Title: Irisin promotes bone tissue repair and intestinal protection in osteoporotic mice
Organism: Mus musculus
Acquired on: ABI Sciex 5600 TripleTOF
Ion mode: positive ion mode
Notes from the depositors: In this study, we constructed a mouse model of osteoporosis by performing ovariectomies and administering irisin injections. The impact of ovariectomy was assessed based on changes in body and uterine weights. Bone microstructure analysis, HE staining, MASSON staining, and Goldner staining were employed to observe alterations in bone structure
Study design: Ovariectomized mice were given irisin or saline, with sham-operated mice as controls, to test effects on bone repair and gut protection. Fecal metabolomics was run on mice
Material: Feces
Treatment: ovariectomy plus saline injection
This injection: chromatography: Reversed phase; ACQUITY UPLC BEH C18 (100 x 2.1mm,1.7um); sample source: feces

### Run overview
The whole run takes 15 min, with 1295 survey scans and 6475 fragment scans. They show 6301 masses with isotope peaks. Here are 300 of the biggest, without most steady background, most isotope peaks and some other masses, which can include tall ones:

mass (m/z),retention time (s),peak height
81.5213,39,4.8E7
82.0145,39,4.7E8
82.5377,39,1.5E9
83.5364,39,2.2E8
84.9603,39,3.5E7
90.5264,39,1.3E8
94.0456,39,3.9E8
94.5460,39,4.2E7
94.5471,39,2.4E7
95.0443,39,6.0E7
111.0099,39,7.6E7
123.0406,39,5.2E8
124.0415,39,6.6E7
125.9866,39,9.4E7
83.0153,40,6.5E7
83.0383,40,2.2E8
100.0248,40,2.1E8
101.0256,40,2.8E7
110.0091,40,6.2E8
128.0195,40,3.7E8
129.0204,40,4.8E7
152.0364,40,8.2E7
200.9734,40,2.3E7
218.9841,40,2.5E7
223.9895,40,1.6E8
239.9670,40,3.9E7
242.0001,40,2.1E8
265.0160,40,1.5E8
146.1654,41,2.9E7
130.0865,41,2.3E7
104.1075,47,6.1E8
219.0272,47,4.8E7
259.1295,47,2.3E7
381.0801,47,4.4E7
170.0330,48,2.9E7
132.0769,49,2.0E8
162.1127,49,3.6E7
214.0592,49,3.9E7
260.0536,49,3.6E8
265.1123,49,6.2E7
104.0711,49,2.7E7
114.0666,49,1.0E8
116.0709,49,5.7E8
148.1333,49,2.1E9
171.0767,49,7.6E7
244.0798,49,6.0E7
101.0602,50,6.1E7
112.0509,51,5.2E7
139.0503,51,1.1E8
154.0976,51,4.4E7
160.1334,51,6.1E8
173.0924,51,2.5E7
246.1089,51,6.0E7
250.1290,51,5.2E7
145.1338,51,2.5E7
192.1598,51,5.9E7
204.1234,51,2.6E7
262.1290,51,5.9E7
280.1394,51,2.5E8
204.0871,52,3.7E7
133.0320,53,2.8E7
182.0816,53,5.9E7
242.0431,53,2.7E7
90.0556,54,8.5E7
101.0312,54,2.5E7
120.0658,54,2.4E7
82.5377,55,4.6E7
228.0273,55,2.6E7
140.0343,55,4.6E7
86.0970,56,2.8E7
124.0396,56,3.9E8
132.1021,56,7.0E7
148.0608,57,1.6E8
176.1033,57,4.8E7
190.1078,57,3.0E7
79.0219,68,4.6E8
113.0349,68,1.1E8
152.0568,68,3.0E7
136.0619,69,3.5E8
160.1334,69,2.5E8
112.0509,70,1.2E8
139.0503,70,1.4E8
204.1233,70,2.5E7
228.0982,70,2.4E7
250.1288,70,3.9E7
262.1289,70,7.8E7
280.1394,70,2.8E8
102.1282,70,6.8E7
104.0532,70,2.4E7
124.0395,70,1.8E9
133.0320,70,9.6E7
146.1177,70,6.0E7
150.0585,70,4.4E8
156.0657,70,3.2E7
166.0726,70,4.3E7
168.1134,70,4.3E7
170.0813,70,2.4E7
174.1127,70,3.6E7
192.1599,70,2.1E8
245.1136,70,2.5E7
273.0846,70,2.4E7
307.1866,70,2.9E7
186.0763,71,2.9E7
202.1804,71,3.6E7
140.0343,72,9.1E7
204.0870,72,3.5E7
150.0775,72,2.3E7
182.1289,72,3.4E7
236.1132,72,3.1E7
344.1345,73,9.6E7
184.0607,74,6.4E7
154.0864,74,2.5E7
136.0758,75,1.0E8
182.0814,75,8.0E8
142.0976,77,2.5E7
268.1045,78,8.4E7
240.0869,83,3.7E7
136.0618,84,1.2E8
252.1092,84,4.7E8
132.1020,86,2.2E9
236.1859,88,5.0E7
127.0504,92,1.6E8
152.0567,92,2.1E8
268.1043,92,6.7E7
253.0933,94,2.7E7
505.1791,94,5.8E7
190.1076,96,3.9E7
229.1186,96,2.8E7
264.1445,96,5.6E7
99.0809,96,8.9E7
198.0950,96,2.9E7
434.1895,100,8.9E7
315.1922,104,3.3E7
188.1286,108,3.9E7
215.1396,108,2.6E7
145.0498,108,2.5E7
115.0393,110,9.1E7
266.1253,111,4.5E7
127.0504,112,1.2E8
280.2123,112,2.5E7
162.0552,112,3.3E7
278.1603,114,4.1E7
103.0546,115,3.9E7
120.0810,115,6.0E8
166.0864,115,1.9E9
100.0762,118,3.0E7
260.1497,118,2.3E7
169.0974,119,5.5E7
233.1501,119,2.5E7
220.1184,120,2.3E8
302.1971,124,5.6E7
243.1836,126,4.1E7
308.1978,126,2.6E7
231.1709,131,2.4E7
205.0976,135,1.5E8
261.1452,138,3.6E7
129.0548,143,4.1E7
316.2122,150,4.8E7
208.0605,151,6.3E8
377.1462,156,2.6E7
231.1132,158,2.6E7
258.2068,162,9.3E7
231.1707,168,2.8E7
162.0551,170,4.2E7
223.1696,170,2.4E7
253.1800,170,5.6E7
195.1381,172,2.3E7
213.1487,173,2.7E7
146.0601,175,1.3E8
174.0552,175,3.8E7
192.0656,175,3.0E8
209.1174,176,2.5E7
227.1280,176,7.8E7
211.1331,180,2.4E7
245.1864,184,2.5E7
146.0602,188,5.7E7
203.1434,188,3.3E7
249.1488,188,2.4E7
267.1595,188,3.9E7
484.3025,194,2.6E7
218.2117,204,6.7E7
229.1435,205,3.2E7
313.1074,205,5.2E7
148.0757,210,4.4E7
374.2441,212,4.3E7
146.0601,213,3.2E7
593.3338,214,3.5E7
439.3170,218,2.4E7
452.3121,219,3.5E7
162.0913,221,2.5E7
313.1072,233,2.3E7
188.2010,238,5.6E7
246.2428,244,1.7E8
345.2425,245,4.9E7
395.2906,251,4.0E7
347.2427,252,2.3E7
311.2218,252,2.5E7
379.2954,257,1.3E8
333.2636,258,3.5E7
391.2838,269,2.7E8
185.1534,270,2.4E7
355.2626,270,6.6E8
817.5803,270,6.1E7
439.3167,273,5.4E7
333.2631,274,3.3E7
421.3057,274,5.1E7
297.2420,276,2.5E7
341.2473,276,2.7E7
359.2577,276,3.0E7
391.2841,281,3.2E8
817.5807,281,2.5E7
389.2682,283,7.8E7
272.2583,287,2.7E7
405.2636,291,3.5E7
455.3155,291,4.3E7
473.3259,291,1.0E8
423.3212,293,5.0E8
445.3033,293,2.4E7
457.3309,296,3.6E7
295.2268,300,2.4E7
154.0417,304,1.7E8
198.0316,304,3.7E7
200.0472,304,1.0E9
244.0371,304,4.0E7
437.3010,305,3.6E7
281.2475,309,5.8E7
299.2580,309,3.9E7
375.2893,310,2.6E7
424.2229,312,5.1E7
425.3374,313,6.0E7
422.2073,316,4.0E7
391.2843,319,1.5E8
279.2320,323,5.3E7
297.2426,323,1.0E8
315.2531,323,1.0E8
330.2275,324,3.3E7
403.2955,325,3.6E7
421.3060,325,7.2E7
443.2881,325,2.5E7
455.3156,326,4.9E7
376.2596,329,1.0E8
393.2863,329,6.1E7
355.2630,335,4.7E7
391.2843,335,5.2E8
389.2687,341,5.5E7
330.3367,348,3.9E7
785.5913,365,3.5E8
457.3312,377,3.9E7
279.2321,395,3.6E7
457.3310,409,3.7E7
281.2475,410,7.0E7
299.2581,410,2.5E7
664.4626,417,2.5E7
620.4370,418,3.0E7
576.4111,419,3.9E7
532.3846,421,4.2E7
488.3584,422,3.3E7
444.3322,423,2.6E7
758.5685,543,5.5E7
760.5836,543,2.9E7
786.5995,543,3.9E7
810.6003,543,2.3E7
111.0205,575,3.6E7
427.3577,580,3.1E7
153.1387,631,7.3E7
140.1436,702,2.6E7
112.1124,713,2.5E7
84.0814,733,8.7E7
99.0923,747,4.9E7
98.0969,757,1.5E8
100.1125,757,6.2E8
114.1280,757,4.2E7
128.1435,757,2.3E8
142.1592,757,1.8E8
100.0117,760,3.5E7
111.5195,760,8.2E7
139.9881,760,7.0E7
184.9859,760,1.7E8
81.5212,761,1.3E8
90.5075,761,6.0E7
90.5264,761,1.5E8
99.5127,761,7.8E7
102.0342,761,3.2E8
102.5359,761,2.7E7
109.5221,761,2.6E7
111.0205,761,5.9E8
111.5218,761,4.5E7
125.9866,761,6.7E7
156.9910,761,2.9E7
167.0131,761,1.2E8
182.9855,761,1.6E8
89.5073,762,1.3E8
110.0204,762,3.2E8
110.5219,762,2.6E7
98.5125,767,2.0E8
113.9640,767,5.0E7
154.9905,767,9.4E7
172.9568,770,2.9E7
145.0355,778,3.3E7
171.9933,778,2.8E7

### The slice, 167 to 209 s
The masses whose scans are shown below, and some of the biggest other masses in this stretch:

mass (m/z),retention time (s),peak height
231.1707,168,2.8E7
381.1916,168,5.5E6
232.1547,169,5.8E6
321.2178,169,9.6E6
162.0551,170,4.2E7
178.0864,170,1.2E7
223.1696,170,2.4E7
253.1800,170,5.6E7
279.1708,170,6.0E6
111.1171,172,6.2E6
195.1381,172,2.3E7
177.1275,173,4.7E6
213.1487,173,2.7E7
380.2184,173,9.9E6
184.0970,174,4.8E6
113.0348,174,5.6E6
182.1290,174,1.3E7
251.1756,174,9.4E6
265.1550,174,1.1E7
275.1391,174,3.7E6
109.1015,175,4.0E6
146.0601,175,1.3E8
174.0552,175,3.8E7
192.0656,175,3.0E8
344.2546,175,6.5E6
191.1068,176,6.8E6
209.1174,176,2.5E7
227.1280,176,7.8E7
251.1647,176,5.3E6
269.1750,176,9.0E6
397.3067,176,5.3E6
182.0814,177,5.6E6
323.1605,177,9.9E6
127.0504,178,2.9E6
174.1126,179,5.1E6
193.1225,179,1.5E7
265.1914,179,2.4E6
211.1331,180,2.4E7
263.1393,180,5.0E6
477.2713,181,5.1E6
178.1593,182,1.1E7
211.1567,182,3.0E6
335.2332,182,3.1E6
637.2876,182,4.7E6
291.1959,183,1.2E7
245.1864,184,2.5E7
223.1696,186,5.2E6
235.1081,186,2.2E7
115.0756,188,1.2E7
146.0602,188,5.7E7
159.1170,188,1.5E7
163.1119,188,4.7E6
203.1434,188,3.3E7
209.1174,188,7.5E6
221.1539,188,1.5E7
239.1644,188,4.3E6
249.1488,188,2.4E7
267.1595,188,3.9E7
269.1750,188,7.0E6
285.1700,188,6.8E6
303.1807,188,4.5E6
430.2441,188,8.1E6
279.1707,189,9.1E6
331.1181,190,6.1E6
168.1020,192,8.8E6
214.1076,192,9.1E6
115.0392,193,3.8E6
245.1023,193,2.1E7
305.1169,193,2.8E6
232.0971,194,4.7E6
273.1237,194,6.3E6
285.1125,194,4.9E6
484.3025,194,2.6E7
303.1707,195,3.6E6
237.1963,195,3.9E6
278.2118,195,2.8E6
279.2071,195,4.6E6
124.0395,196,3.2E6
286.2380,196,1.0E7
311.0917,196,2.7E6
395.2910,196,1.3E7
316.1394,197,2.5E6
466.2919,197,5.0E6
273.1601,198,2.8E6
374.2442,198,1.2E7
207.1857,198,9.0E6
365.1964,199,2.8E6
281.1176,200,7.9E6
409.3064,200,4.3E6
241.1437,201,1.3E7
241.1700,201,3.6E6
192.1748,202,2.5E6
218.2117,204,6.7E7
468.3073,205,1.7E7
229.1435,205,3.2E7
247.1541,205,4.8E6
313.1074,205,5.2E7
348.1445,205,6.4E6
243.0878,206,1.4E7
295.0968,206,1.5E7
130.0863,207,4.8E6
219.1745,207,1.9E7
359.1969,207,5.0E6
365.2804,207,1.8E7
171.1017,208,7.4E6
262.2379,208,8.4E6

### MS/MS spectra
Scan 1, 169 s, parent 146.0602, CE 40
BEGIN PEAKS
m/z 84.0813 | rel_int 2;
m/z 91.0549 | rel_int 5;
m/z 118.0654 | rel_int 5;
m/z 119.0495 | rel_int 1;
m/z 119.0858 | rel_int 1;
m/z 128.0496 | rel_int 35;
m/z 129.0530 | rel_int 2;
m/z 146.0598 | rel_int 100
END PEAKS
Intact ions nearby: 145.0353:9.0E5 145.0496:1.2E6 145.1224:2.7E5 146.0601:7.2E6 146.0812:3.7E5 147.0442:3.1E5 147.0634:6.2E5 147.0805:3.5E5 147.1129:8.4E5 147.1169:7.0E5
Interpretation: Ion formula C9H8NO+; adduct and structure open.
Assigned peaks:
  91.0549 C7H7+ (loss of C2HNO)
  118.0654 C8H8N+ (loss of CO)
  128.0496 C9H6N+ (loss of H2O)
  146.0598 C9H8NO+ (precursor)

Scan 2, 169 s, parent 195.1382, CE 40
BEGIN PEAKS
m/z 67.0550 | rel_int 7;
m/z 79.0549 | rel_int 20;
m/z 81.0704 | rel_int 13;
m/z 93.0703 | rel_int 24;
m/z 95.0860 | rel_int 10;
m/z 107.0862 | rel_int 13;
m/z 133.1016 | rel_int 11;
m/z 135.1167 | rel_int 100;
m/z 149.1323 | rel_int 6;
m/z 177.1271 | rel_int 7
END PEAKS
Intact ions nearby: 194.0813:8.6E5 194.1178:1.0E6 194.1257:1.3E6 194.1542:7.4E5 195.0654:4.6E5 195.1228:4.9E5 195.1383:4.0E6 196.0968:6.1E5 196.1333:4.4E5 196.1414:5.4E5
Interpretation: Ion formula C12H19O2+; adduct and structure open.
Assigned peaks:
  67.0550 C5H7+
  79.0549 C6H7+
  81.0704 C6H9+
  93.0703 C7H9+
  95.0860 C7H11+
  107.0862 C8H11+ (loss of C4H8O2)
  133.1016 C10H13+ (loss of C2H6O2)
  135.1167 C10H15+ (loss of C2H4O2)
  149.1323 C11H17+ (loss of CH2O2)

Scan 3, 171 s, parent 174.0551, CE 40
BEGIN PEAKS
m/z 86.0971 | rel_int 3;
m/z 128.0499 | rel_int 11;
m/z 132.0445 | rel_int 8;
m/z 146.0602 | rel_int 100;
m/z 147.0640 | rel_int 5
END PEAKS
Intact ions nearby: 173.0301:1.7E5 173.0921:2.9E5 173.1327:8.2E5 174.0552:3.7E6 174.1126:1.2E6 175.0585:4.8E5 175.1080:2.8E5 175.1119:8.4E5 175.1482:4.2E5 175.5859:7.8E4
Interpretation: Ion formula C10H8NO2+; adduct and structure open.
Assigned peaks:
  128.0499 C9H6N+ (loss of CH2O2)
  132.0445 C8H6NO+ (loss of C2H2O)
  146.0602 C9H8NO+ (loss of CO)
Structure candidates, most likely first:
  N-Phenylmaleimide, O=C1C=CC(=O)N1c1ccccc1 as [M+H]+, p=0.09
  (2-oxo-2,3-dihydro-1H-indol-3-yl)acetic acid, O=C(O)CC1C(O)=Nc2ccccc21 as [M+H-H2O]+, p=0.06
  other, p=0.85

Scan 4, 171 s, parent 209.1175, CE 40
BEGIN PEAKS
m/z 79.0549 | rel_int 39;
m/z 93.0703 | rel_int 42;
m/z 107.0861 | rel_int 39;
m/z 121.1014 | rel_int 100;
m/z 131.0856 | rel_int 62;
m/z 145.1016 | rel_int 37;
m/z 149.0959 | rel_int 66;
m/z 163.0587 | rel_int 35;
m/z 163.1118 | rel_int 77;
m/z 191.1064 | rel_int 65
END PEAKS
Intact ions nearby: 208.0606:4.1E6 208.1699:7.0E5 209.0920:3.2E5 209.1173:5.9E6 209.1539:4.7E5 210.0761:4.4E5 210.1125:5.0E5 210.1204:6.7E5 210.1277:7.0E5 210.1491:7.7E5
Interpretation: C12H16O3, [M+H]+: 2-Methyl-3-methoxy-4-phenylbutyric acid or an isomer (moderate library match). COC(Cc1ccccc1)C(C)C(=O)O.
Assigned peaks:
  79.0549 C6H7+
  93.0703 C7H9+
  107.0861 C8H11+
  121.1014 C9H13+ (loss of C3H4O3)
  131.0856 C10H11+ (loss of C2H6O3)
  145.1016 C11H13+ (loss of CH2O2 + H2O)
  149.0959 C10H13O+ (loss of C2H4O2)
  163.1118 C11H15O+ (loss of CH2O2)

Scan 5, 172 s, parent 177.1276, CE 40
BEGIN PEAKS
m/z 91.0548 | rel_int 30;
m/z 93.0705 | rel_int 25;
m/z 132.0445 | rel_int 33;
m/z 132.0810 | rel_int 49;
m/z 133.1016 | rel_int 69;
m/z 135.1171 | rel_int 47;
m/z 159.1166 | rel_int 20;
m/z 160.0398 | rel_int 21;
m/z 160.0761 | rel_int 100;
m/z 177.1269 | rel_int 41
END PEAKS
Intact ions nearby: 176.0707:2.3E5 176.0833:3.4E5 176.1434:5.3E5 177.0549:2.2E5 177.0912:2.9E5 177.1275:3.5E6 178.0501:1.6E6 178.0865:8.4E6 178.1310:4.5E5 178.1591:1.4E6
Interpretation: Ion formula C12H17O+; adduct and structure open.
Assigned peaks:
  91.0548 C7H7+ (loss of C5H10O)
  93.0705 C7H9+ (loss of C5H8O)
  133.1016 C10H13+ (loss of C2H4O)
  135.1171 C10H15+ (loss of C2H2O)
  159.1166 C12H15+ (loss of H2O)
  177.1269 C12H17O+ (precursor)

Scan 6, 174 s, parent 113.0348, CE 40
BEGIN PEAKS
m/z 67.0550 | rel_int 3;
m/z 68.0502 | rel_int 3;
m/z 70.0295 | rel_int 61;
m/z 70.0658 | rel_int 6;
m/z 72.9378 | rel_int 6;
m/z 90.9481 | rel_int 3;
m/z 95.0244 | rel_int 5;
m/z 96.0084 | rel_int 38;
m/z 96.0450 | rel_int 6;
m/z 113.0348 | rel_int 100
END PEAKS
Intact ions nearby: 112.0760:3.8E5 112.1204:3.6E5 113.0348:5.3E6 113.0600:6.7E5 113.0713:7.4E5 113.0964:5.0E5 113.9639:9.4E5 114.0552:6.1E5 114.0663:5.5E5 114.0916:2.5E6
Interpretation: C4H4N2O2, seen as [M+H]+. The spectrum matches Uracil, O=c1cc[nH]c(=O)[nH]1 (MSI level 2).
Assigned peaks:
  70.0295 C3H4NO+ (loss of HNCO)
  95.0244 C4H3N2O+ (loss of H2O)
  96.0084 C4H2NO2+ (loss of NH3)
  113.0348 C4H5N2O2+ (precursor)

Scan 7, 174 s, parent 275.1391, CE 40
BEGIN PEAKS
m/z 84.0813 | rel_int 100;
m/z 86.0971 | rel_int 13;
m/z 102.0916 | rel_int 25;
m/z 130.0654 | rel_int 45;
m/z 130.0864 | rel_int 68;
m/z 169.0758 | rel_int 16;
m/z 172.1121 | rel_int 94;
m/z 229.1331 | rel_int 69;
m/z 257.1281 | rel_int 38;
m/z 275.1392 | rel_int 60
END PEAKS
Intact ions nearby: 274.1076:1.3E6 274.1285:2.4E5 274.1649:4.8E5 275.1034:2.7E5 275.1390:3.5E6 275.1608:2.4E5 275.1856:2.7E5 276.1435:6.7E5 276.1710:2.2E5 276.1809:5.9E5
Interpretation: C15H19N2O3+; most likely C15H18N2O3 as [M+H]+. No structure assigned.
Assigned peaks:
  84.0813 C5H10N+
  86.0971 C5H12N+
  102.0916 C5H12NO+
  130.0654 C9H8N+
  130.0864 C6H12NO2+
  169.0758 C11H9N2+
  172.1121 C12H14N+
  275.1392 C15H19N2O3+ (precursor)
Structure candidates for C15H18N2O3 [M+H]+, most likely first:
  CC(C)C(NCC(=O)c1c[nH]c2ccccc12)C(=O)O (in silico), p=0.12
  other, p=0.88

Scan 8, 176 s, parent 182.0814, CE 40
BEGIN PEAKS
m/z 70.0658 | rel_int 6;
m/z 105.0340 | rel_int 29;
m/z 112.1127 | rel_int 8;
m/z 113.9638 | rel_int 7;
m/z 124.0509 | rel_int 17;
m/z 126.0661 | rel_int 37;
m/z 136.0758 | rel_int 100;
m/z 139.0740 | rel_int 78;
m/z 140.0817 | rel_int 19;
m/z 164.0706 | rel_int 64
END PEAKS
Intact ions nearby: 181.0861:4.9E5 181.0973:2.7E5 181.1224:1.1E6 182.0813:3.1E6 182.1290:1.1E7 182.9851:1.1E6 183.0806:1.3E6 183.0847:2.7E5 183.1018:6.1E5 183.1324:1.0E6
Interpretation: Ion formula C9H12NO3+; adduct and structure open.
Assigned peaks:
  70.0658 C4H8N+
  105.0340 C7H5O+ (loss of C2H7NO2)
  136.0758 C8H10NO+ (loss of CH2O2)
  164.0706 C9H10NO2+ (loss of H2O)

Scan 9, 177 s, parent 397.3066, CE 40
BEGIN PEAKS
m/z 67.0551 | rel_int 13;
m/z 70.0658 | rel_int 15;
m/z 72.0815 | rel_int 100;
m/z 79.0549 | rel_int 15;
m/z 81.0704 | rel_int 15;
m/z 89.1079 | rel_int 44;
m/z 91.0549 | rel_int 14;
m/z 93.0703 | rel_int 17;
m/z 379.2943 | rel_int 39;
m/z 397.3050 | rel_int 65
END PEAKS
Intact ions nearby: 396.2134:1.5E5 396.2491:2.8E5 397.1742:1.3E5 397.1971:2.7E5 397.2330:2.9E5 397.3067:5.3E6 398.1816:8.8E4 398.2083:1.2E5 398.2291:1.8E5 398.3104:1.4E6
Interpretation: Small ions: 93.0703 C7H9+, 91.0549 C7H7+, 89.1079 C4H13N2+, 81.0704 C6H9+, 79.0549 C6H7+, 72.0815 C4H10N+, 70.0658 C4H8N+, 67.0551 C5H7+. No formula scored well. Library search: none.

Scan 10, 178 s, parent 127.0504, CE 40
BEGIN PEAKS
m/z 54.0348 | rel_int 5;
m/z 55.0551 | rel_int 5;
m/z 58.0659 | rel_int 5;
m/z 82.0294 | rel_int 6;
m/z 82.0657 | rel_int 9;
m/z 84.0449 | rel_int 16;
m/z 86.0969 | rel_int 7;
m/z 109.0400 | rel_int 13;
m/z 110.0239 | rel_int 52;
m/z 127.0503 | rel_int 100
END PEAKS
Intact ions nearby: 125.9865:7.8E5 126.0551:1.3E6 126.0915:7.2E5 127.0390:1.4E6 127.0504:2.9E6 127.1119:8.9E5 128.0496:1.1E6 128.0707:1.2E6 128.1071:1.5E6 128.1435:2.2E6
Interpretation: Tentative: Thymine (C5H6N2O2, [M+H]+), Cc1c[nH]c(=O)[nH]c1=O, or a close isomer.
Assigned peaks:
  54.0348 C3H4N+ (loss of C2H3NO2)
  82.0294 C4H4NO+ (loss of CH3NO)
  84.0449 C4H6NO+ (loss of HNCO)
  109.0400 C5H5N2O+ (loss of H2O)
  110.0239 C5H4NO2+ (loss of NH3)
  127.0503 C5H7N2O2+ (precursor)

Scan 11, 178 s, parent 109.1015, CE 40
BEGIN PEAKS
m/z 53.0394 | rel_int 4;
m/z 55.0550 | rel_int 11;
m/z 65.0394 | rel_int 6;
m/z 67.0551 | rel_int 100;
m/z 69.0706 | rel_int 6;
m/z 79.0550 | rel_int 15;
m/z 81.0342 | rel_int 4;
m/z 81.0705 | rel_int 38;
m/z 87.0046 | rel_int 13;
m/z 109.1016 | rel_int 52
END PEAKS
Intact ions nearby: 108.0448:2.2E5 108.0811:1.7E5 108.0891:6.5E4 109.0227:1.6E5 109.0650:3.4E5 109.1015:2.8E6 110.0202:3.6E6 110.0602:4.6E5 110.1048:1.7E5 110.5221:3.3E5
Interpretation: Ion formula C8H13+; adduct and structure open.
Assigned peaks:
  53.0394 C4H5+ (loss of C4H8)
  55.0550 C4H7+ (loss of C4H6)
  65.0394 C5H5+ (loss of C3H8)
  67.0551 C5H7+ (loss of C3H6)
  69.0706 C5H9+ (loss of C3H4)
  79.0550 C6H7+ (loss of C2H6)
  81.0705 C6H9+ (loss of C2H4)
  109.1016 C8H13+ (precursor)

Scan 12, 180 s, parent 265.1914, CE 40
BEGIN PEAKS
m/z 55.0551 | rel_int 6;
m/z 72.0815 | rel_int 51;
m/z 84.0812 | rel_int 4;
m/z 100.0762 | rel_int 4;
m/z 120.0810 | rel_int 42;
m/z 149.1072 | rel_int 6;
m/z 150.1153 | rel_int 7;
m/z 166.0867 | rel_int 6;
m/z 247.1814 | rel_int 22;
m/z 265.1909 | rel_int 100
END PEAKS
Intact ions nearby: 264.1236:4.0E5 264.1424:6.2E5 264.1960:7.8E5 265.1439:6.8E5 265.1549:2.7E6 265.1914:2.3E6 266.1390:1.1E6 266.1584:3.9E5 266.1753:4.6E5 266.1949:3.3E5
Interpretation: Ion formula probably C15H25N2O2+. The spectrum may be mixed.
Assigned peaks:
  55.0551 C4H7+
  72.0815 C4H10N+
  84.0812 C5H10N+
  100.0762 C5H10NO+
  120.0810 C8H10N+
  149.1072 C9H13N2+
  150.1153 C9H14N2+•
  166.0867 C9H12NO2+ (loss of C6H13N)
  247.1814 C15H23N2O+ (loss of H2O)
  265.1909 C15H25N2O2+ (precursor)

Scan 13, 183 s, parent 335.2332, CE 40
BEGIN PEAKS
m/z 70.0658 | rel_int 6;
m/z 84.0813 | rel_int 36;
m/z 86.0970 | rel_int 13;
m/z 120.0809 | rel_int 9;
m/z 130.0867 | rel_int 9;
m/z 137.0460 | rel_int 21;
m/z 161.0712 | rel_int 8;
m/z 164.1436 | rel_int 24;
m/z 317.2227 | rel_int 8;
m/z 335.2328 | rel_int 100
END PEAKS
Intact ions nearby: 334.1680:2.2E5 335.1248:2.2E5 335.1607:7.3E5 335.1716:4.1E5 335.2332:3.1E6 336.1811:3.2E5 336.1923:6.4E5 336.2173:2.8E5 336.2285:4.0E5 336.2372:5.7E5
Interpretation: Losses from the precursor: H2O to 317.2227. Small ions: 164.1436 C11H18N+, 130.0867 C6H12NO2+, 120.0809 C8H10N+, 86.0970 C5H12N+, 84.0813 C5H10N+, 70.0658 C4H8N+. Commonly read as 120.0809 (phenylalanine immonium), 86.0970 (leucine or isoleucine immonium), 84.0813 (lysine or pipecolate immonium), though other structures fit. No formula scored well. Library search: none.

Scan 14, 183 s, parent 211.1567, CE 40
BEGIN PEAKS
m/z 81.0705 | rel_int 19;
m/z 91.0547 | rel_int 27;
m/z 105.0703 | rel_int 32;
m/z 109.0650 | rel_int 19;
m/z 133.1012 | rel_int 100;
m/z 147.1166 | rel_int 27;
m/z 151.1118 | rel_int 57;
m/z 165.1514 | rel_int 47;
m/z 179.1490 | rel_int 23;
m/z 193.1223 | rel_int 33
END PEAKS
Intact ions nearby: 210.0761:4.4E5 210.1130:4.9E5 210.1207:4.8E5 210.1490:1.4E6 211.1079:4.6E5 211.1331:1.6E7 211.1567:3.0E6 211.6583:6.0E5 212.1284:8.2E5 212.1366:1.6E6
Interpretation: Losses from the precursor: CH2O2 to 165.1514. No formula scored well. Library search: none. The spectrum may be mixed.

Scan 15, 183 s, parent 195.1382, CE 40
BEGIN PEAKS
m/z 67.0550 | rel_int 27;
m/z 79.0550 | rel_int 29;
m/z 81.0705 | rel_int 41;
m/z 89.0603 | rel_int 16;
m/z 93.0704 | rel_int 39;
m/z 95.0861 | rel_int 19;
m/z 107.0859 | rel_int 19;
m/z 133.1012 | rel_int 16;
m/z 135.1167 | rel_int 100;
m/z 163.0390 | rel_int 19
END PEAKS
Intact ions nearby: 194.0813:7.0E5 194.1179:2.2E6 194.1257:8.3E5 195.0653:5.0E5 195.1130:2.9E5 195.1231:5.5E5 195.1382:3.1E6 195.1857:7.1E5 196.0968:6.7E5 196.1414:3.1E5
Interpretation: Ion formula C12H19O2+; adduct and structure open.
Assigned peaks:
  67.0550 C5H7+
  79.0550 C6H7+
  81.0705 C6H9+
  93.0704 C7H9+
  95.0861 C7H11+
  107.0859 C8H11+ (loss of C4H8O2)
  133.1012 C10H13+ (loss of C2H6O2)
  135.1167 C10H15+ (loss of C2H4O2)

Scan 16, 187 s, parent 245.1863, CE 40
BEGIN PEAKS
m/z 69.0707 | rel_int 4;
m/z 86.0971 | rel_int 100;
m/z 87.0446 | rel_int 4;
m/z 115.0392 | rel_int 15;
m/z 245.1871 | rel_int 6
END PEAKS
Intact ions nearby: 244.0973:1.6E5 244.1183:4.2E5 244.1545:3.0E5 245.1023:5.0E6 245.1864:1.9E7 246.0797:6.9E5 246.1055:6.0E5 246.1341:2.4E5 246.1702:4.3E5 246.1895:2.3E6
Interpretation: C12H25N2O3+; most likely C12H24N2O3 as [M+H]+. No structure assigned. Class: Carboxylic acids and derivatives.
Assigned peaks:
  86.0971 C5H12N+
  87.0446 C4H7O2+
  115.0392 C5H7O3+
  245.1871 C12H25N2O3+ (precursor)
Structure candidates for C12H24N2O3 [M+H]+, most likely first:
  Isoleucylisoleucine, CCC(C)C(N)C(=O)NC(C(=O)O)C(C)CC, p=0.06
  Leucylleucine, CC(C)CC(N)C(=O)NC(CC(C)C)C(=O)O, p=0.05
  H-Leu-Ile-OH, CCC(C)C(NC(=O)C(N)CC(C)C)C(=O)O, p=0.05
  H-Ile-Leu-OH, CCC(C)C(N)C(=O)NC(CC(C)C)C(=O)O, p=0.04
  other, p=0.80

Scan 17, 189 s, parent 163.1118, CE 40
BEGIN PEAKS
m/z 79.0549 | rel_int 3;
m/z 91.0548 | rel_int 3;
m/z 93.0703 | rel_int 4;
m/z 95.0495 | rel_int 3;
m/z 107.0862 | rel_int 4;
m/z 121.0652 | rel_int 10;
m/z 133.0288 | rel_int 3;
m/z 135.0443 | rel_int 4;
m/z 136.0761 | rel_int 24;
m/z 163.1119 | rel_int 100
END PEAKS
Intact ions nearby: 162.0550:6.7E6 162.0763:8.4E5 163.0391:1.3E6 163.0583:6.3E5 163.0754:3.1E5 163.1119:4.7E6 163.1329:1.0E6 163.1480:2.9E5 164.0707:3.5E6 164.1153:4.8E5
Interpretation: Ion formula probably C11H15O+. Possibly formed in the source.

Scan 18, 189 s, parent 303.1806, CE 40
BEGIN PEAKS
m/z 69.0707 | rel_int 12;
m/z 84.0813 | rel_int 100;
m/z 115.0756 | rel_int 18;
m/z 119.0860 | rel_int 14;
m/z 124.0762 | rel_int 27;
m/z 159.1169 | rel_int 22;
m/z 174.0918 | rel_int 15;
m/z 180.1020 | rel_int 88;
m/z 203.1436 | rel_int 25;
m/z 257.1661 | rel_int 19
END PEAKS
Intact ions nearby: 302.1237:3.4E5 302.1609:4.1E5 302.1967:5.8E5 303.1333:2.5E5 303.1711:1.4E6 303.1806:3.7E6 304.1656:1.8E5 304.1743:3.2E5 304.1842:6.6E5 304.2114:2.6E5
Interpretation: Small ions: 124.0762 C7H10NO+, 84.0813 C5H10N+, 69.0707 C5H9+. Commonly read as 84.0813 (lysine or pipecolate immonium), though other structures fit. Formula candidates: C16H23N4O2+ 0.14. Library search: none.

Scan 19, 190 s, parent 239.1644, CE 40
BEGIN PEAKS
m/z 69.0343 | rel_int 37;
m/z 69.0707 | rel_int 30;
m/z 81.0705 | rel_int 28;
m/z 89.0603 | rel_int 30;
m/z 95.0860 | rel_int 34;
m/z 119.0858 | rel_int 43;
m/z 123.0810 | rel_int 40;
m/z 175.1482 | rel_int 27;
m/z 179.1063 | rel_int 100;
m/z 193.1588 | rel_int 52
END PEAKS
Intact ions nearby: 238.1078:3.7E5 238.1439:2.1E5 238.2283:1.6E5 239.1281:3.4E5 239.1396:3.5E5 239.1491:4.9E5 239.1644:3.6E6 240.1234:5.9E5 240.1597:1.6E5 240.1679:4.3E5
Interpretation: Losses from the precursor: CH2O2 to 193.1588, CH2O2 + H2O to 175.1482. Small ions: 123.0810 C8H11O+, 119.0858 C9H11+, 95.0860 C7H11+, 89.0603 C4H9O2+, 81.0705 C6H9+, 69.0707 C5H9+, 69.0343 C4H5O+. Commonly read as 89.0603 (polyethylene glycol unit), though other structures fit. No formula scored well. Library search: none.

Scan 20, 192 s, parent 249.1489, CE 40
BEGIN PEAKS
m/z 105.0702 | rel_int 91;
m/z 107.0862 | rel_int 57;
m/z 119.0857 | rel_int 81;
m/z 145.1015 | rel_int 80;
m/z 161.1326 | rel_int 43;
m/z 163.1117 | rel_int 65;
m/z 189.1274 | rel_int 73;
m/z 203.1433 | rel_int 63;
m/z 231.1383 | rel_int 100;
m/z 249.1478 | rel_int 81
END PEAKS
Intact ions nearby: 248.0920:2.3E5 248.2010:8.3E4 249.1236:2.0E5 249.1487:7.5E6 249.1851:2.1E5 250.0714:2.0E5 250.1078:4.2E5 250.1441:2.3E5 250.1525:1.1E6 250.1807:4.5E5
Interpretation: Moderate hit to parthenolide, C=C1C(=O)OC2C1CCC(C)=CCCC1(C)OC21; C15H20O3 as [M+H]+. The formula is firmer than the structure.
Assigned peaks:
  105.0702 C8H9+
  107.0862 C8H11+
  119.0857 C9H11+
  145.1015 C11H13+
  161.1326 C12H17+ (loss of C3H4O3)
  189.1274 C13H17O+ (loss of C2H4O2)
  203.1433 C14H19O+ (loss of CH2O2)
  231.1383 C15H19O2+ (loss of H2O)
  249.1478 C15H21O3+ (precursor)

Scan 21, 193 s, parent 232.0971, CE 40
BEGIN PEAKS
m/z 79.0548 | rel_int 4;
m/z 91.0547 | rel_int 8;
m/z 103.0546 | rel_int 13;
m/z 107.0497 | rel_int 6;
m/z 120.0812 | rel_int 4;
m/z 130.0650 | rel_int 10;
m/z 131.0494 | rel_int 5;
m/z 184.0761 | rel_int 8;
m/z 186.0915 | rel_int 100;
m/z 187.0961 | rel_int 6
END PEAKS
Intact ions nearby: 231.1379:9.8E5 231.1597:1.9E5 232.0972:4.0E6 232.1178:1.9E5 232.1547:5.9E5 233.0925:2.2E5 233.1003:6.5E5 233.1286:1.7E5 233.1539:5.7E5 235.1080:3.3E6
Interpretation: Level 3: related to the [M+H]+ ion of 3-phenyl-2-pyrrolylpropanoic acid, O=C(O)C(Cc1ccccc1)n1cccc1, with +O (+15.9949 Da). (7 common, 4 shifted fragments) Ion C13H14NO3+, neutral C13H13NO3. The scaffold is a hypothesis.
Assigned peaks:
  79.0548 C6H7+
  91.0547 C7H7+
  103.0546 C8H7+
  107.0497 C7H7O+
  131.0494 C9H7O+
  184.0761 C12H10NO+ (loss of CH4O2)
  186.0915 C12H12NO+ (loss of CH2O2)

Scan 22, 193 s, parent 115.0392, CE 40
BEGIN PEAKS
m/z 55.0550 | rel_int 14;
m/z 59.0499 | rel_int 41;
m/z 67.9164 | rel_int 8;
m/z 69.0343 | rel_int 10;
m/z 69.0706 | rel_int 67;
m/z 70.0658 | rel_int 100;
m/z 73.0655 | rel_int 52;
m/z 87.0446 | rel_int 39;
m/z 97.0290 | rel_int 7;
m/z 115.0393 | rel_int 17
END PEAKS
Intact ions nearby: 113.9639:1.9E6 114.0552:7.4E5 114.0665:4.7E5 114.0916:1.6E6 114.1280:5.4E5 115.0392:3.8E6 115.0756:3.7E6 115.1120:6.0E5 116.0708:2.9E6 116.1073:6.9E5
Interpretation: Losses from the precursor: CO to 87.0446. Small ions: 97.0290 C5H5O2+, 87.0446 C4H7O2+, 69.0343 C4H5O+, 59.0499 C3H7O+, 55.0550 C4H7+. No formula scored well. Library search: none. The spectrum may be mixed.

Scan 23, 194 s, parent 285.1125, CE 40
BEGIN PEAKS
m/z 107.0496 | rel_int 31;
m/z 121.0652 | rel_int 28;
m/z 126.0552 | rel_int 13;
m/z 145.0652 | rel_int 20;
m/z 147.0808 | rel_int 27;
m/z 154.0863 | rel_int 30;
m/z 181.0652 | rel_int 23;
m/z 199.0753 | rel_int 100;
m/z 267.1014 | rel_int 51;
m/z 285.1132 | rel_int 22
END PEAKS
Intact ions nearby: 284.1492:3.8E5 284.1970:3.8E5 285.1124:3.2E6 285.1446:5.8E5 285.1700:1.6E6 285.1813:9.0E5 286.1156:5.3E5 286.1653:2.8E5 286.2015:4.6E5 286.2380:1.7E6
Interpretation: C17H17O4+; most likely C17H16O4 as [M+H]+. No structure assigned. The spectrum may be mixed.
Assigned peaks:
  107.0496 C7H7O+
  121.0652 C8H9O+
  145.0652 C10H9O+
  147.0808 C10H11O+
  181.0652 C13H9O+
  199.0753 C13H11O2+ (loss of C4H6O2)
  267.1014 C17H15O3+ (loss of H2O)
  285.1132 C17H17O4+ (precursor)

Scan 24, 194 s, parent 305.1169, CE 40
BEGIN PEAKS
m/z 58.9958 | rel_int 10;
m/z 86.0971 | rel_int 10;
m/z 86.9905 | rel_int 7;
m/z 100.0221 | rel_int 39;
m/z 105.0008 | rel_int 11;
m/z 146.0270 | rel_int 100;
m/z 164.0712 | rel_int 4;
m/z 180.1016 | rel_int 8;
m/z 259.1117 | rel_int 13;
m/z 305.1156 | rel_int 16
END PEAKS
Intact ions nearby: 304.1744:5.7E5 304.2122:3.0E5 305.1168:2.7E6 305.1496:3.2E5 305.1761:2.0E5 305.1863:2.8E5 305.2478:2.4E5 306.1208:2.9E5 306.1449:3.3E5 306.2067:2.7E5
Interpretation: C12H21N2O5S+; most likely C12H20N2O5S as [M+H]+. No structure assigned.
Assigned peaks:
  58.9958 C2H3S+
  86.0971 C5H12N+
  86.9905 C3H3OS+
  100.0221 C4H6NS+
  105.0008 C3H5O2S+
  146.0270 C5H8NO2S+
  164.0712 C9H10NO2+
  259.1117 C11H19N2O3S+ (loss of CH2O2)
  305.1156 C12H21N2O5S+ (precursor)

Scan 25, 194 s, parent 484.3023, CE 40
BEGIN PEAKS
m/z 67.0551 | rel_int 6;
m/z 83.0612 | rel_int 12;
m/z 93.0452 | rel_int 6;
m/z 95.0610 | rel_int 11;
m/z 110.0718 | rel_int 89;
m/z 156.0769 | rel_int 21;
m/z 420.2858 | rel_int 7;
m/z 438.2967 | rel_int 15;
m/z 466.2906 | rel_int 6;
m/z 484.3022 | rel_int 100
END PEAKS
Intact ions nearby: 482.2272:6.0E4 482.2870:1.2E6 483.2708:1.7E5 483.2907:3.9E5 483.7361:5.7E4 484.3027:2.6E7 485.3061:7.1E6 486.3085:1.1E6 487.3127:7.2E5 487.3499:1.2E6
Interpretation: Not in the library, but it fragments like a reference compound (CCCCCCCCCCCC(=O)NC(Cc1c[nH]cn1)C(=O)O) offset by +146.0579 = +C6H10O4. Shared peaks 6, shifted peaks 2. Formula C24H41N3O7, [M+H]+. The formula is firmer than the structure.
Assigned peaks:
  67.0551 C5H7+
  83.0612 C4H7N2+
  93.0452 C5H5N2+
  95.0610 C5H7N2+
  110.0718 C5H8N3+
  156.0769 C6H10N3O2+
  438.2967 C23H40N3O5+ (loss of CH2O2)
  466.2906 C24H40N3O6+ (loss of H2O)
  484.3022 C24H42N3O7+ (precursor)

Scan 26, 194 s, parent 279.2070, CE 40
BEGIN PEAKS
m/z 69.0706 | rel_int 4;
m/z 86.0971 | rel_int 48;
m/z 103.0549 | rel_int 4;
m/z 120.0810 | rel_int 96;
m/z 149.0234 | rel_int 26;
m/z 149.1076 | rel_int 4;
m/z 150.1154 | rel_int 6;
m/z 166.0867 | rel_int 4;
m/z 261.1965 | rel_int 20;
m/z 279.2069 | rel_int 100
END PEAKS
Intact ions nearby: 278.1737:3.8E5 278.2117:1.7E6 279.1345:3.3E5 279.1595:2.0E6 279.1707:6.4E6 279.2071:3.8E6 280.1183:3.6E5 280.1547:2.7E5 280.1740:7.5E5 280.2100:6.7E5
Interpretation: Formula candidates: C16H27N2O2+ 0.95. The first would be C16H26N2O2 as [M+H]+. Assuming C16H27N2O2+: assigned product ions: 261.1965 C16H25N2O+, 166.0867 C9H12NO2+, 149.1076 C9H13N2+, 120.0810 C8H10N+, 103.0549 C8H7+, 86.0971 C5H12N+. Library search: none. The spectrum may be mixed.

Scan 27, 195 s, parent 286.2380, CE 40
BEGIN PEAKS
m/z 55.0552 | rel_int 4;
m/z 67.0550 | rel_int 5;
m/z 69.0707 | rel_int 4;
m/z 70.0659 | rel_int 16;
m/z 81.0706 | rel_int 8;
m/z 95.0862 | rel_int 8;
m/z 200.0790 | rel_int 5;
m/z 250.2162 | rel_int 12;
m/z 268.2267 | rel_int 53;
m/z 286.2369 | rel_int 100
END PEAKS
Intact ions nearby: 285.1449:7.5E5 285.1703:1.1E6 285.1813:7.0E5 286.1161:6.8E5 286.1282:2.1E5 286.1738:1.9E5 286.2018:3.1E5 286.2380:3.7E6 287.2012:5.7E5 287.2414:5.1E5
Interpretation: Small ions: 95.0862 C7H11+, 81.0706 C6H9+, 70.0659 C4H8N+, 69.0707 C5H9+, 67.0550 C5H7+, 55.0552 C4H7+. Commonly read as 70.0659 (proline immonium), though other structures fit. No formula scored well. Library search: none.

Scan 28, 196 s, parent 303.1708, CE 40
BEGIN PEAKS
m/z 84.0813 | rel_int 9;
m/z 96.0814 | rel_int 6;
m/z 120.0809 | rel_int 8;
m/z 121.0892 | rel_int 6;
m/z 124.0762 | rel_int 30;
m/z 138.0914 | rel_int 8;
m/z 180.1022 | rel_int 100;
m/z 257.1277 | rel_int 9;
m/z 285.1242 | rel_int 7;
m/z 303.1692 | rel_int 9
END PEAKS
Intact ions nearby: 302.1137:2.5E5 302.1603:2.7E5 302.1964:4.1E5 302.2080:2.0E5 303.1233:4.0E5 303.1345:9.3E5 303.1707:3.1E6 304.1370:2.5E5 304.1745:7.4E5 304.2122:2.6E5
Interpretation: Ion formula probably C17H23N2O3+.
Assigned peaks:
  84.0813 C5H10N+
  96.0814 C6H10N+
  120.0809 C8H10N+
  124.0762 C7H10NO+
  138.0914 C8H12NO+
  180.1022 C10H14NO2+
  303.1692 C17H23N2O3+ (precursor)

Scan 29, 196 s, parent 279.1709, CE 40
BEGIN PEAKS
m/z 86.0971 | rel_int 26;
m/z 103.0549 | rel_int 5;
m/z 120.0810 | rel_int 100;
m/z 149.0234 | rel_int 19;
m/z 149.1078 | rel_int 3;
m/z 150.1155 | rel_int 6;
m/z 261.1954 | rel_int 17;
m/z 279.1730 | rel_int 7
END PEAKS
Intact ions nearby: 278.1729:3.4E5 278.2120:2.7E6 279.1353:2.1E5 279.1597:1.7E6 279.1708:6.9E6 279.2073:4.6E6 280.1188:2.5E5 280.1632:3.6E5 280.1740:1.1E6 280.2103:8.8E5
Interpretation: C15H23N2O3+; most likely C15H22N2O3 as [M+H]+. No structure assigned. The spectrum may be mixed.
Assigned peaks:
  86.0971 C5H12N+
  103.0549 C8H7+
  120.0810 C8H10N+
  149.0234 C8H5O3+
  279.1730 C15H23N2O3+ (precursor)
Structure candidates for C15H22N2O3 [M+H]+, most likely first:
  H-Leu-Phe-OH, CC(C)CC(N)C(=O)NC(Cc1ccccc1)C(=O)O, p=0.12
  H-Phe-Leu-OH, CC(C)CC(NC(=O)C(N)Cc1ccccc1)C(=O)O, p=0.06
  H-Ile-Phe, CCC(C)C(N)C(=O)NC(Cc1ccccc1)C(=O)O, p=0.05
  Phenylalanylisoleucine, CCC(C)C(NC(=O)C(N)Cc1ccccc1)C(=O)O, p=0.03
  other, p=0.74

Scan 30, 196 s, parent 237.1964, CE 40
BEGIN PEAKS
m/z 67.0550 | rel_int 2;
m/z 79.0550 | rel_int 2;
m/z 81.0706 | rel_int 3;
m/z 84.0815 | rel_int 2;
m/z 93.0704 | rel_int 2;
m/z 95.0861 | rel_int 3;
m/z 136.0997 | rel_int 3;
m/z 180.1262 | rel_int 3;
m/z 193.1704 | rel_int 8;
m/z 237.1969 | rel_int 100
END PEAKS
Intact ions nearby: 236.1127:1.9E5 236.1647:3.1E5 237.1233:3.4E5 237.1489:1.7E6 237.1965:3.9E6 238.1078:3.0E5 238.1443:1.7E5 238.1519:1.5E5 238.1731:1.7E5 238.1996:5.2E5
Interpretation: C14H25N2O+ fits the precursor's mass; [M+H]+ of C14H24N2O. Structure not assigned.
Assigned peaks:
  67.0550 C5H7+
  79.0550 C6H7+
  81.0706 C6H9+
  84.0815 C5H10N+
  93.0704 C7H9+
  95.0861 C7H11+
  136.0997 C8H12N2+•
  180.1262 C10H16N2O+•
  193.1704 C12H21N2+ (loss of C2H4O)
  237.1969 C14H25N2O+ (precursor)

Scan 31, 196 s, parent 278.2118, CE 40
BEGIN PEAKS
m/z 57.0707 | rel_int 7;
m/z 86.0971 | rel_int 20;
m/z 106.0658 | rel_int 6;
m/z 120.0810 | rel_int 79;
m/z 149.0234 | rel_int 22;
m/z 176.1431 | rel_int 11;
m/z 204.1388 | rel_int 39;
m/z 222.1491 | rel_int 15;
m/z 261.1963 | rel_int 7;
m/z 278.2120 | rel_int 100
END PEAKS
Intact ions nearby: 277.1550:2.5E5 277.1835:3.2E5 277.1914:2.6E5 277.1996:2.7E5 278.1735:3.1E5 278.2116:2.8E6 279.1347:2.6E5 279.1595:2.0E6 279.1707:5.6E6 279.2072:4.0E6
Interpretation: Ion formula probably C17H28NO2+.
Assigned peaks:
  57.0707 C4H9+
  86.0971 C5H12N+
  106.0658 C7H8N+
  120.0810 C8H10N+
  176.1431 C12H18N+
  204.1388 C13H18NO+ (loss of C4H10O)
  222.1491 C13H20NO2+ (loss of C4H8)
  278.2120 C17H28NO2+ (precursor)

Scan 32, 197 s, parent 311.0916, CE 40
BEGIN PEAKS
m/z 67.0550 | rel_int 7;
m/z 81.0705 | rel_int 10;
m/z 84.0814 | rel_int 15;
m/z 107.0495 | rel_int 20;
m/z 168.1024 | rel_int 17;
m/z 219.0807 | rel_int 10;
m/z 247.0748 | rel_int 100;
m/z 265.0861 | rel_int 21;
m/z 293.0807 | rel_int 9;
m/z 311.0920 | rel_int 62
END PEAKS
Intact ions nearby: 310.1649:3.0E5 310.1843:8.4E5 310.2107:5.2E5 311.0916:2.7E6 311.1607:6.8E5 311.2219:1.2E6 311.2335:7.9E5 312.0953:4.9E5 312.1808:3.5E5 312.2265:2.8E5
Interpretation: Small ions: 107.0495 C7H7O+, 84.0814 C5H10N+, 81.0705 C6H9+, 67.0550 C5H7+. Formula candidates: C10H19N2O7S+ 0.37. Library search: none. The spectrum may be mixed.

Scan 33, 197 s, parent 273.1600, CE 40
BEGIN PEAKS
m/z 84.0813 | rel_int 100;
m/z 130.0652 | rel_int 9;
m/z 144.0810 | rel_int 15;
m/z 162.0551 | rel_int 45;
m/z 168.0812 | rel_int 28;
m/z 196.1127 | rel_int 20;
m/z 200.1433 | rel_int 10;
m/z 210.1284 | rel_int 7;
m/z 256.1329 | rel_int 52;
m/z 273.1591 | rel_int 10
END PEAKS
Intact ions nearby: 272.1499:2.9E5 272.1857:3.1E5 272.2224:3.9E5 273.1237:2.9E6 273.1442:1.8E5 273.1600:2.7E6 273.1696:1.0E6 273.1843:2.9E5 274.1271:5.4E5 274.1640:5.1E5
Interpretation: Ion formula probably C16H21N2O2+. The spectrum may be mixed.
Assigned peaks:
  84.0813 C5H10N+
  130.0652 C9H8N+
  144.0810 C10H10N+
  162.0551 C9H8NO2+
  168.0812 C12H10N+
  196.1127 C14H14N+ (loss of C2H7NO2)
  200.1433 C14H18N+ (loss of C2H3NO2)
  210.1284 C15H16N+ (loss of CH5NO2)
  273.1591 C16H21N2O2+ (precursor)

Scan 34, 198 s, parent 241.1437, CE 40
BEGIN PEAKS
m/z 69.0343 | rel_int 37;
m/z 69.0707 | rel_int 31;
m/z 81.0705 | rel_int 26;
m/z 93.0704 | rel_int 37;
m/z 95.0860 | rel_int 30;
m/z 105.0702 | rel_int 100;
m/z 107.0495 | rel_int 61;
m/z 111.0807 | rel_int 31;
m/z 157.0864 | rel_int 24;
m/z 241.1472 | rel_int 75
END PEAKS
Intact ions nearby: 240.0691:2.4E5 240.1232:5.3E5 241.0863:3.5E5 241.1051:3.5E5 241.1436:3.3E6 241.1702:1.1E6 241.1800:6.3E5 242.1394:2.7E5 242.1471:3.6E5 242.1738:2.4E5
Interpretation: C13H21O4+; most likely C13H20O4 as [M+H]+. No structure assigned.
Assigned peaks:
  69.0343 C4H5O+
  69.0707 C5H9+
  81.0705 C6H9+
  93.0704 C7H9+
  95.0860 C7H11+
  105.0702 C8H9+
  107.0495 C7H7O+
  111.0807 C7H11O+
  157.0864 C8H13O3+ (loss of C5H8O)
  241.1472 C13H21O4+ (precursor)

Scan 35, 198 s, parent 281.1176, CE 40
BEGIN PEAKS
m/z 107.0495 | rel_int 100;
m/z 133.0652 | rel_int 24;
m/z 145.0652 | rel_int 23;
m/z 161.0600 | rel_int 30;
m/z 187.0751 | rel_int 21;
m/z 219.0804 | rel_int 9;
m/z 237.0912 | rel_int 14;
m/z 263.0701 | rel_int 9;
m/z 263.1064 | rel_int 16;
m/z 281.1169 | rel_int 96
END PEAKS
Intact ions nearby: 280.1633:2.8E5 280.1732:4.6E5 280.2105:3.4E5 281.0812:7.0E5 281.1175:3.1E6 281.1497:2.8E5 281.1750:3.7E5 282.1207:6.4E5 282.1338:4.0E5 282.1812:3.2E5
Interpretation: Ion formula C18H17O3+; adduct and structure open.
Assigned peaks:
  107.0495 C7H7O+
  133.0652 C9H9O+
  145.0652 C10H9O+
  161.0600 C10H9O2+
  187.0751 C12H11O2+ (loss of C6H6O)
  219.0804 C16H11O+ (loss of C2H6O2)
  237.0912 C16H13O2+ (loss of C2H4O)
  263.1064 C18H15O2+ (loss of H2O)
  281.1169 C18H17O3+ (precursor)

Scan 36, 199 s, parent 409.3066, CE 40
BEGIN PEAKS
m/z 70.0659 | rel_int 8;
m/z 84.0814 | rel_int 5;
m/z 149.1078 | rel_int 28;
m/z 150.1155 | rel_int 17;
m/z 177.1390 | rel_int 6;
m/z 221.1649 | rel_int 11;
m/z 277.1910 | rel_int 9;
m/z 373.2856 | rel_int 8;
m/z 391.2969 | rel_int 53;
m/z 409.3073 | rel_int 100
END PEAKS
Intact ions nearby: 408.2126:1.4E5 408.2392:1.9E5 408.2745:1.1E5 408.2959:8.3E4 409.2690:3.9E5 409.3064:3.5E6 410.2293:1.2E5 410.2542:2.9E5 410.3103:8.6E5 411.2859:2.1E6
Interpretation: Ion formula probably C23H41N2O4+.
Assigned peaks:
  70.0659 C4H8N+
  84.0814 C5H10N+
  149.1078 C9H13N2+
  150.1155 C9H14N2+•
  177.1390 C11H17N2+
  221.1649 C13H21N2O+
  277.1910 C16H25N2O2+
  373.2856 C23H37N2O2+ (loss of 2 H2O)
  391.2969 C23H39N2O3+ (loss of H2O)
  409.3073 C23H41N2O4+ (precursor)

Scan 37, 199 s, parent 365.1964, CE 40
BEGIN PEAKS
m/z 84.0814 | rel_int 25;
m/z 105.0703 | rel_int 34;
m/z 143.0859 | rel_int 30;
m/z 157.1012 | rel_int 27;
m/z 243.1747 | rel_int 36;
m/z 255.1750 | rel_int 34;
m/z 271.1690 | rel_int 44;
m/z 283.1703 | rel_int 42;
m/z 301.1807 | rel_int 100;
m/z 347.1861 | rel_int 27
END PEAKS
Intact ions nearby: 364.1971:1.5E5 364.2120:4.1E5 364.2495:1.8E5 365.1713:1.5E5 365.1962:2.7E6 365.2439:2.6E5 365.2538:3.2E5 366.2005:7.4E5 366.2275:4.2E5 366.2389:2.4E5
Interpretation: Formula only (level 4): C20H28O6, [M+H]+.
Assigned peaks:
  105.0703 C8H9+
  143.0859 C11H11+
  157.1012 C12H13+
  243.1747 C17H23O+
  255.1750 C18H23O+
  271.1690 C18H23O2+ (loss of C2H6O4)
  283.1703 C19H23O2+
  301.1807 C19H25O3+ (loss of CH2O2 + H2O)
  347.1861 C20H27O5+ (loss of H2O)

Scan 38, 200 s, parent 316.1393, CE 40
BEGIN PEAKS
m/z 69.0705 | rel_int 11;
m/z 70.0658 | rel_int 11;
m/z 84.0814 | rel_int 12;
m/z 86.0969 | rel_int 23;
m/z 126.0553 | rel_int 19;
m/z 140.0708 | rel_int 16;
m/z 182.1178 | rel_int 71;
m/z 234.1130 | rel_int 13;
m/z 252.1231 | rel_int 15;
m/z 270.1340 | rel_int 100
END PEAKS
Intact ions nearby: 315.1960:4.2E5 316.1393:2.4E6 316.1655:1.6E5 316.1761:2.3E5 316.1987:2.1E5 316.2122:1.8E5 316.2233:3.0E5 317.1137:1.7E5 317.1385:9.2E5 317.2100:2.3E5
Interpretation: C14H22NO7+; most likely C14H21NO7 as [M+H]+. No structure assigned.
Assigned peaks:
  69.0705 C5H9+
  70.0658 C4H8N+
  84.0814 C5H10N+
  86.0969 C5H12N+
  126.0553 C6H8NO2+
  140.0708 C7H10NO2+
  182.1178 C10H16NO2+
  234.1130 C13H16NO3+
  252.1231 C13H18NO4+ (loss of CH2O2 + H2O)
  270.1340 C13H20NO5+ (loss of CH2O2)

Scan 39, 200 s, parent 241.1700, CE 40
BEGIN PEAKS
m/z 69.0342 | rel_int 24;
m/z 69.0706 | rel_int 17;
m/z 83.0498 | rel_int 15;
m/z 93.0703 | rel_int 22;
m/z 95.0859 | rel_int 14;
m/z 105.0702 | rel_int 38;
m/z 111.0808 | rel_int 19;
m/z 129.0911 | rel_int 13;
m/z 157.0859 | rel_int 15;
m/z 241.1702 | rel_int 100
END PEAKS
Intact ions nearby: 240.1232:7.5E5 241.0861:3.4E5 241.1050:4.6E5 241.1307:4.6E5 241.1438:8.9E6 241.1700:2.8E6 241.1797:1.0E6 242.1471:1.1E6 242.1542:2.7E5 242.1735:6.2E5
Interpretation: Small ions: 105.0702 C8H9+, 95.0859 C7H11+, 93.0703 C7H9+, 69.0706 C5H9+. No formula scored well. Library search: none. The spectrum may be mixed.

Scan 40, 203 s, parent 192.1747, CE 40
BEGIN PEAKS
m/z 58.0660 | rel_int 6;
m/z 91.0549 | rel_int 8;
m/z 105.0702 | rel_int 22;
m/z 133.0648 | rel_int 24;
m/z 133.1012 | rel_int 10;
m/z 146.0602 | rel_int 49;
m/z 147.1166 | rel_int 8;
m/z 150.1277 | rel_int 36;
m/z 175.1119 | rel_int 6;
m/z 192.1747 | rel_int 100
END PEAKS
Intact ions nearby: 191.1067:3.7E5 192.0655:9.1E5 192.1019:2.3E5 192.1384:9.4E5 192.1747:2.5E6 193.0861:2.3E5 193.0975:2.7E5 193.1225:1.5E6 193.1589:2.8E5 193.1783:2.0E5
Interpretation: Ion formula probably C13H22N+. This spectrum alone may not be enough to confirm it.
Assigned peaks:
  58.0660 C3H8N+
  91.0549 C7H7+
  105.0702 C8H9+ (loss of C5H13N)
  133.1012 C10H13+ (loss of C3H9N)
  147.1166 C11H15+ (loss of C2H7N)
  150.1277 C10H16N+ (loss of C3H6)
  192.1747 C13H22N+ (precursor)

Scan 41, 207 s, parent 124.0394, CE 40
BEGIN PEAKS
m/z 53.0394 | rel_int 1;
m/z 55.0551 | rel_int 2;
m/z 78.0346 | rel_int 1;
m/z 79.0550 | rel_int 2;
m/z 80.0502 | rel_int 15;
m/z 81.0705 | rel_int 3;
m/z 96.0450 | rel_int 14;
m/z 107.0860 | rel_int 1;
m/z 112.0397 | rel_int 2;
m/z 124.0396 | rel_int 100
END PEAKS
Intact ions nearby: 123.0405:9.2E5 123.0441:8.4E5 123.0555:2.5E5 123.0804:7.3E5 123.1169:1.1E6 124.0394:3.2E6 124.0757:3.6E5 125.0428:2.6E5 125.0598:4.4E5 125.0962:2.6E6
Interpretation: Tentatively nicotinic acid, O=C(O)c1cccnc1 (C6H5NO2, [M+H]+).
Assigned peaks:
  53.0394 C4H5+ (loss of C2HNO2)
  78.0346 C5H4N+ (loss of CH2O2)
  80.0502 C5H6N+ (loss of CO2)
  96.0450 C5H6NO+ (loss of CO)
  124.0396 C6H6NO2+ (precursor)
Structure candidates for C6H5NO2 [M+H]+, most likely first:
  nicotinic acid, O=C(O)c1cccnc1, p=0.57
  Isonicotinic acid, O=C(O)c1ccncc1, p=0.07
  1,4-dihydrofuro[3,4-b]pyrrol-6-one, O=C1OCc2cc[nH]c21, p=0.03
  other, p=0.33

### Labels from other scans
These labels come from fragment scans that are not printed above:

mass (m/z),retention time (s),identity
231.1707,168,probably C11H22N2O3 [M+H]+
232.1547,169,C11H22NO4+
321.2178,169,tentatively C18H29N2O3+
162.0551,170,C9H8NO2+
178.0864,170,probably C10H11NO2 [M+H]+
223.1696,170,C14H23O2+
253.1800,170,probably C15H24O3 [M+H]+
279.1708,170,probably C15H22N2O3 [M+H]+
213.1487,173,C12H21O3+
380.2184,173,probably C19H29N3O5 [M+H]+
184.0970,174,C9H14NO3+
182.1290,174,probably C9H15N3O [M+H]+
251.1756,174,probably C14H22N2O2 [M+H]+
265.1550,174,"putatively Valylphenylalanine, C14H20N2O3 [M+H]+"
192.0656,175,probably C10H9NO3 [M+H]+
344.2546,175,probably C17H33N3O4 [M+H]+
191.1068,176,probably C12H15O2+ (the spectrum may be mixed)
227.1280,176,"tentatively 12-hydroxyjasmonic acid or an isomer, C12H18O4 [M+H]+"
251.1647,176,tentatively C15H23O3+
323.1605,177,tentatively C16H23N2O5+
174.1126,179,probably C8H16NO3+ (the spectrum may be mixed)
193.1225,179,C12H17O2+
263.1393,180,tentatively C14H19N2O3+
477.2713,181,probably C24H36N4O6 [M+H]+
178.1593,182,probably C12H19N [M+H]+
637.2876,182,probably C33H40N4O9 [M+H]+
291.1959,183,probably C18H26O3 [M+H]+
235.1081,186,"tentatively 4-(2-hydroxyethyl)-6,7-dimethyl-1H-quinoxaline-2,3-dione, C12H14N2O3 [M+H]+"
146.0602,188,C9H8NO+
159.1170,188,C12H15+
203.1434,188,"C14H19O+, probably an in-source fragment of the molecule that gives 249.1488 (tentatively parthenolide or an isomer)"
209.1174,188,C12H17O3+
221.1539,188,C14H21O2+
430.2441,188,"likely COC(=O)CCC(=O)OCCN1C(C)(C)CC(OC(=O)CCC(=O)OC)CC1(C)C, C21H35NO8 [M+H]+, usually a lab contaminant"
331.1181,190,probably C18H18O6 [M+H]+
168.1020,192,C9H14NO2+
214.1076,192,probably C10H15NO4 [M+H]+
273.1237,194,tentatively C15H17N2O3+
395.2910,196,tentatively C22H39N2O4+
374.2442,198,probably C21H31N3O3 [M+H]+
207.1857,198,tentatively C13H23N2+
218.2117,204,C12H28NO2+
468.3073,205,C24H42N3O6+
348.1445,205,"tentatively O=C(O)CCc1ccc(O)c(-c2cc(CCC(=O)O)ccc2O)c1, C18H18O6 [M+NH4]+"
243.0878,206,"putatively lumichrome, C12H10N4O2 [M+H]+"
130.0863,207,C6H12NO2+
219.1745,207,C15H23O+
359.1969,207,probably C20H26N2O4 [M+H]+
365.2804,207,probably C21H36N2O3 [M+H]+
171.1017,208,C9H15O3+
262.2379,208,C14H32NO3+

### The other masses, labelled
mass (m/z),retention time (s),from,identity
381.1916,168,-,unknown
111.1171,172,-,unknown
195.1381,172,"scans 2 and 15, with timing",probably [M+H-H2O]+ of the molecule that gives 213.1487 (C12H20O3)
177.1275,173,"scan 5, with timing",probably [M+H-2H2O]+ of the molecule that gives 213.1487 (C12H20O3)
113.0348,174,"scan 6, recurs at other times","putatively Uracil, C4H4N2O2 [M+H]+ (perhaps background, or a peak's tail)"
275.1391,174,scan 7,probably C15H18N2O3 [M+H]+
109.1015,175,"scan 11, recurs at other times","C8H13+ (perhaps background, or a peak's tail)"
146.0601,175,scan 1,C9H8NO+
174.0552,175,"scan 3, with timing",probably [M+H-H2O]+ of the molecule that gives 192.0656 (C10H9NO3)
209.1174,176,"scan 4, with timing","tentatively 2-Methyl-3-methoxy-4-phenylbutyric acid or an isomer, C12H16O3 [M+H]+, though it may just be [M+H-H2O]+ of the molecule that gives 227.1280 (tentatively 12-hydroxyjasmonic acid or an isomer)"
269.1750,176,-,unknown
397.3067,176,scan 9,unknown
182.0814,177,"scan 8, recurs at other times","C9H12NO3+ (perhaps background, or a peak's tail)"
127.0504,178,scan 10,"tentatively Thymine or an isomer, C5H6N2O2 [M+H]+"
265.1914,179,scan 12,tentatively C15H25N2O2+ (the spectrum may be mixed)
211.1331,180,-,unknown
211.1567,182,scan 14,unknown
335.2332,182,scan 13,unknown
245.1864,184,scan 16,probably C12H24N2O3 [M+H]+
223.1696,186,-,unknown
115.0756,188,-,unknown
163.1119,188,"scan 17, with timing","C11H15O+, probably an in-source fragment of the molecule that gives 249.1488 (tentatively parthenolide or an isomer)"
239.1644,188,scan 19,unknown
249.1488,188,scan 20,"tentatively parthenolide or an isomer, C15H20O3 [M+H]+"
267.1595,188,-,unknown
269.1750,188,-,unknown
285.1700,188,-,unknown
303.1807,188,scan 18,unknown
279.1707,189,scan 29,probably C15H22N2O3 [M+H]+ (the spectrum may be mixed)
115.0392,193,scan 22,unknown
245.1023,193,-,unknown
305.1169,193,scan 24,probably C12H20N2O5S [M+H]+
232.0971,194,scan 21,probably C13H13NO3 [M+H]+
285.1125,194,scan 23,probably C17H16O4 [M+H]+ (the spectrum may be mixed)
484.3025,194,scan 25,probably C24H41N3O7 [M+H]+
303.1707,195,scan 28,tentatively C17H23N2O3+
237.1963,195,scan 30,probably C14H24N2O [M+H]+
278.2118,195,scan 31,tentatively C17H28NO2+
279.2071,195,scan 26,unknown
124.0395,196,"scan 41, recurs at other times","tentatively nicotinic acid, C6H5NO2 [M+H]+ (perhaps background, or a peak's tail)"
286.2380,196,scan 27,unknown
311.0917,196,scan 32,unknown
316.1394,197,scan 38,probably C14H21NO7 [M+H]+
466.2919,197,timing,probably [M+H-H2O]+ of the molecule that gives 484.3025 (C24H41N3O7)
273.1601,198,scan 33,tentatively C16H21N2O2+ (the spectrum may be mixed)
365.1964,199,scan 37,probably C20H28O6 [M+H]+
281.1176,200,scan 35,C18H17O3+
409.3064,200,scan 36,tentatively C23H41N2O4+
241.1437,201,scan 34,probably C13H20O4 [M+H]+
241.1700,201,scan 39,unknown
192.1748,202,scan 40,tentatively C13H22N+
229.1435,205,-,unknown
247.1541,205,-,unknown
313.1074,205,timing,probably [M+H-H2O]+ of the molecule that gives 348.1445 (tentatively O=C(O)CCc1ccc(O)c(-c2cc(CCC(=O)O)ccc2O)c1)
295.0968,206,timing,probably [M+H-2H2O]+ of the molecule that gives 348.1445 (tentatively O=C(O)CCc1ccc(O)c(-c2cc(CCC(=O)O)ccc2O)c1)

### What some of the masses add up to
- At 173 s, 3 masses probably come from one molecule, C12H20O3: 213.1487 [M+H]+, 195.1381 [M+H-H2O]+ and 177.1275 [M+H-2H2O]+.
- At 175 s, 2 masses probably come from one molecule, C10H9NO3: 192.0656 [M+H]+ and 174.0552 [M+H-H2O]+.
- At 188 s, 3 masses probably come from one molecule, tentatively parthenolide or an isomer (C15H20O3): 249.1488 [M+H]+, 163.1119 fragment and 203.1434 fragment.
- At 194 s, 2 masses probably come from one molecule, C24H41N3O7: 484.3025 [M+H]+ and 466.2919 [M+H-H2O]+.
- At 205 s, 3 masses probably come from one molecule, tentatively O=C(O)CCc1ccc(O)c(-c2cc(CCC(=O)O)ccc2O)c1 (C18H18O6): 348.1445 [M+NH4]+, 313.1074 [M+H-H2O]+ and 295.0968 [M+H-2H2O]+.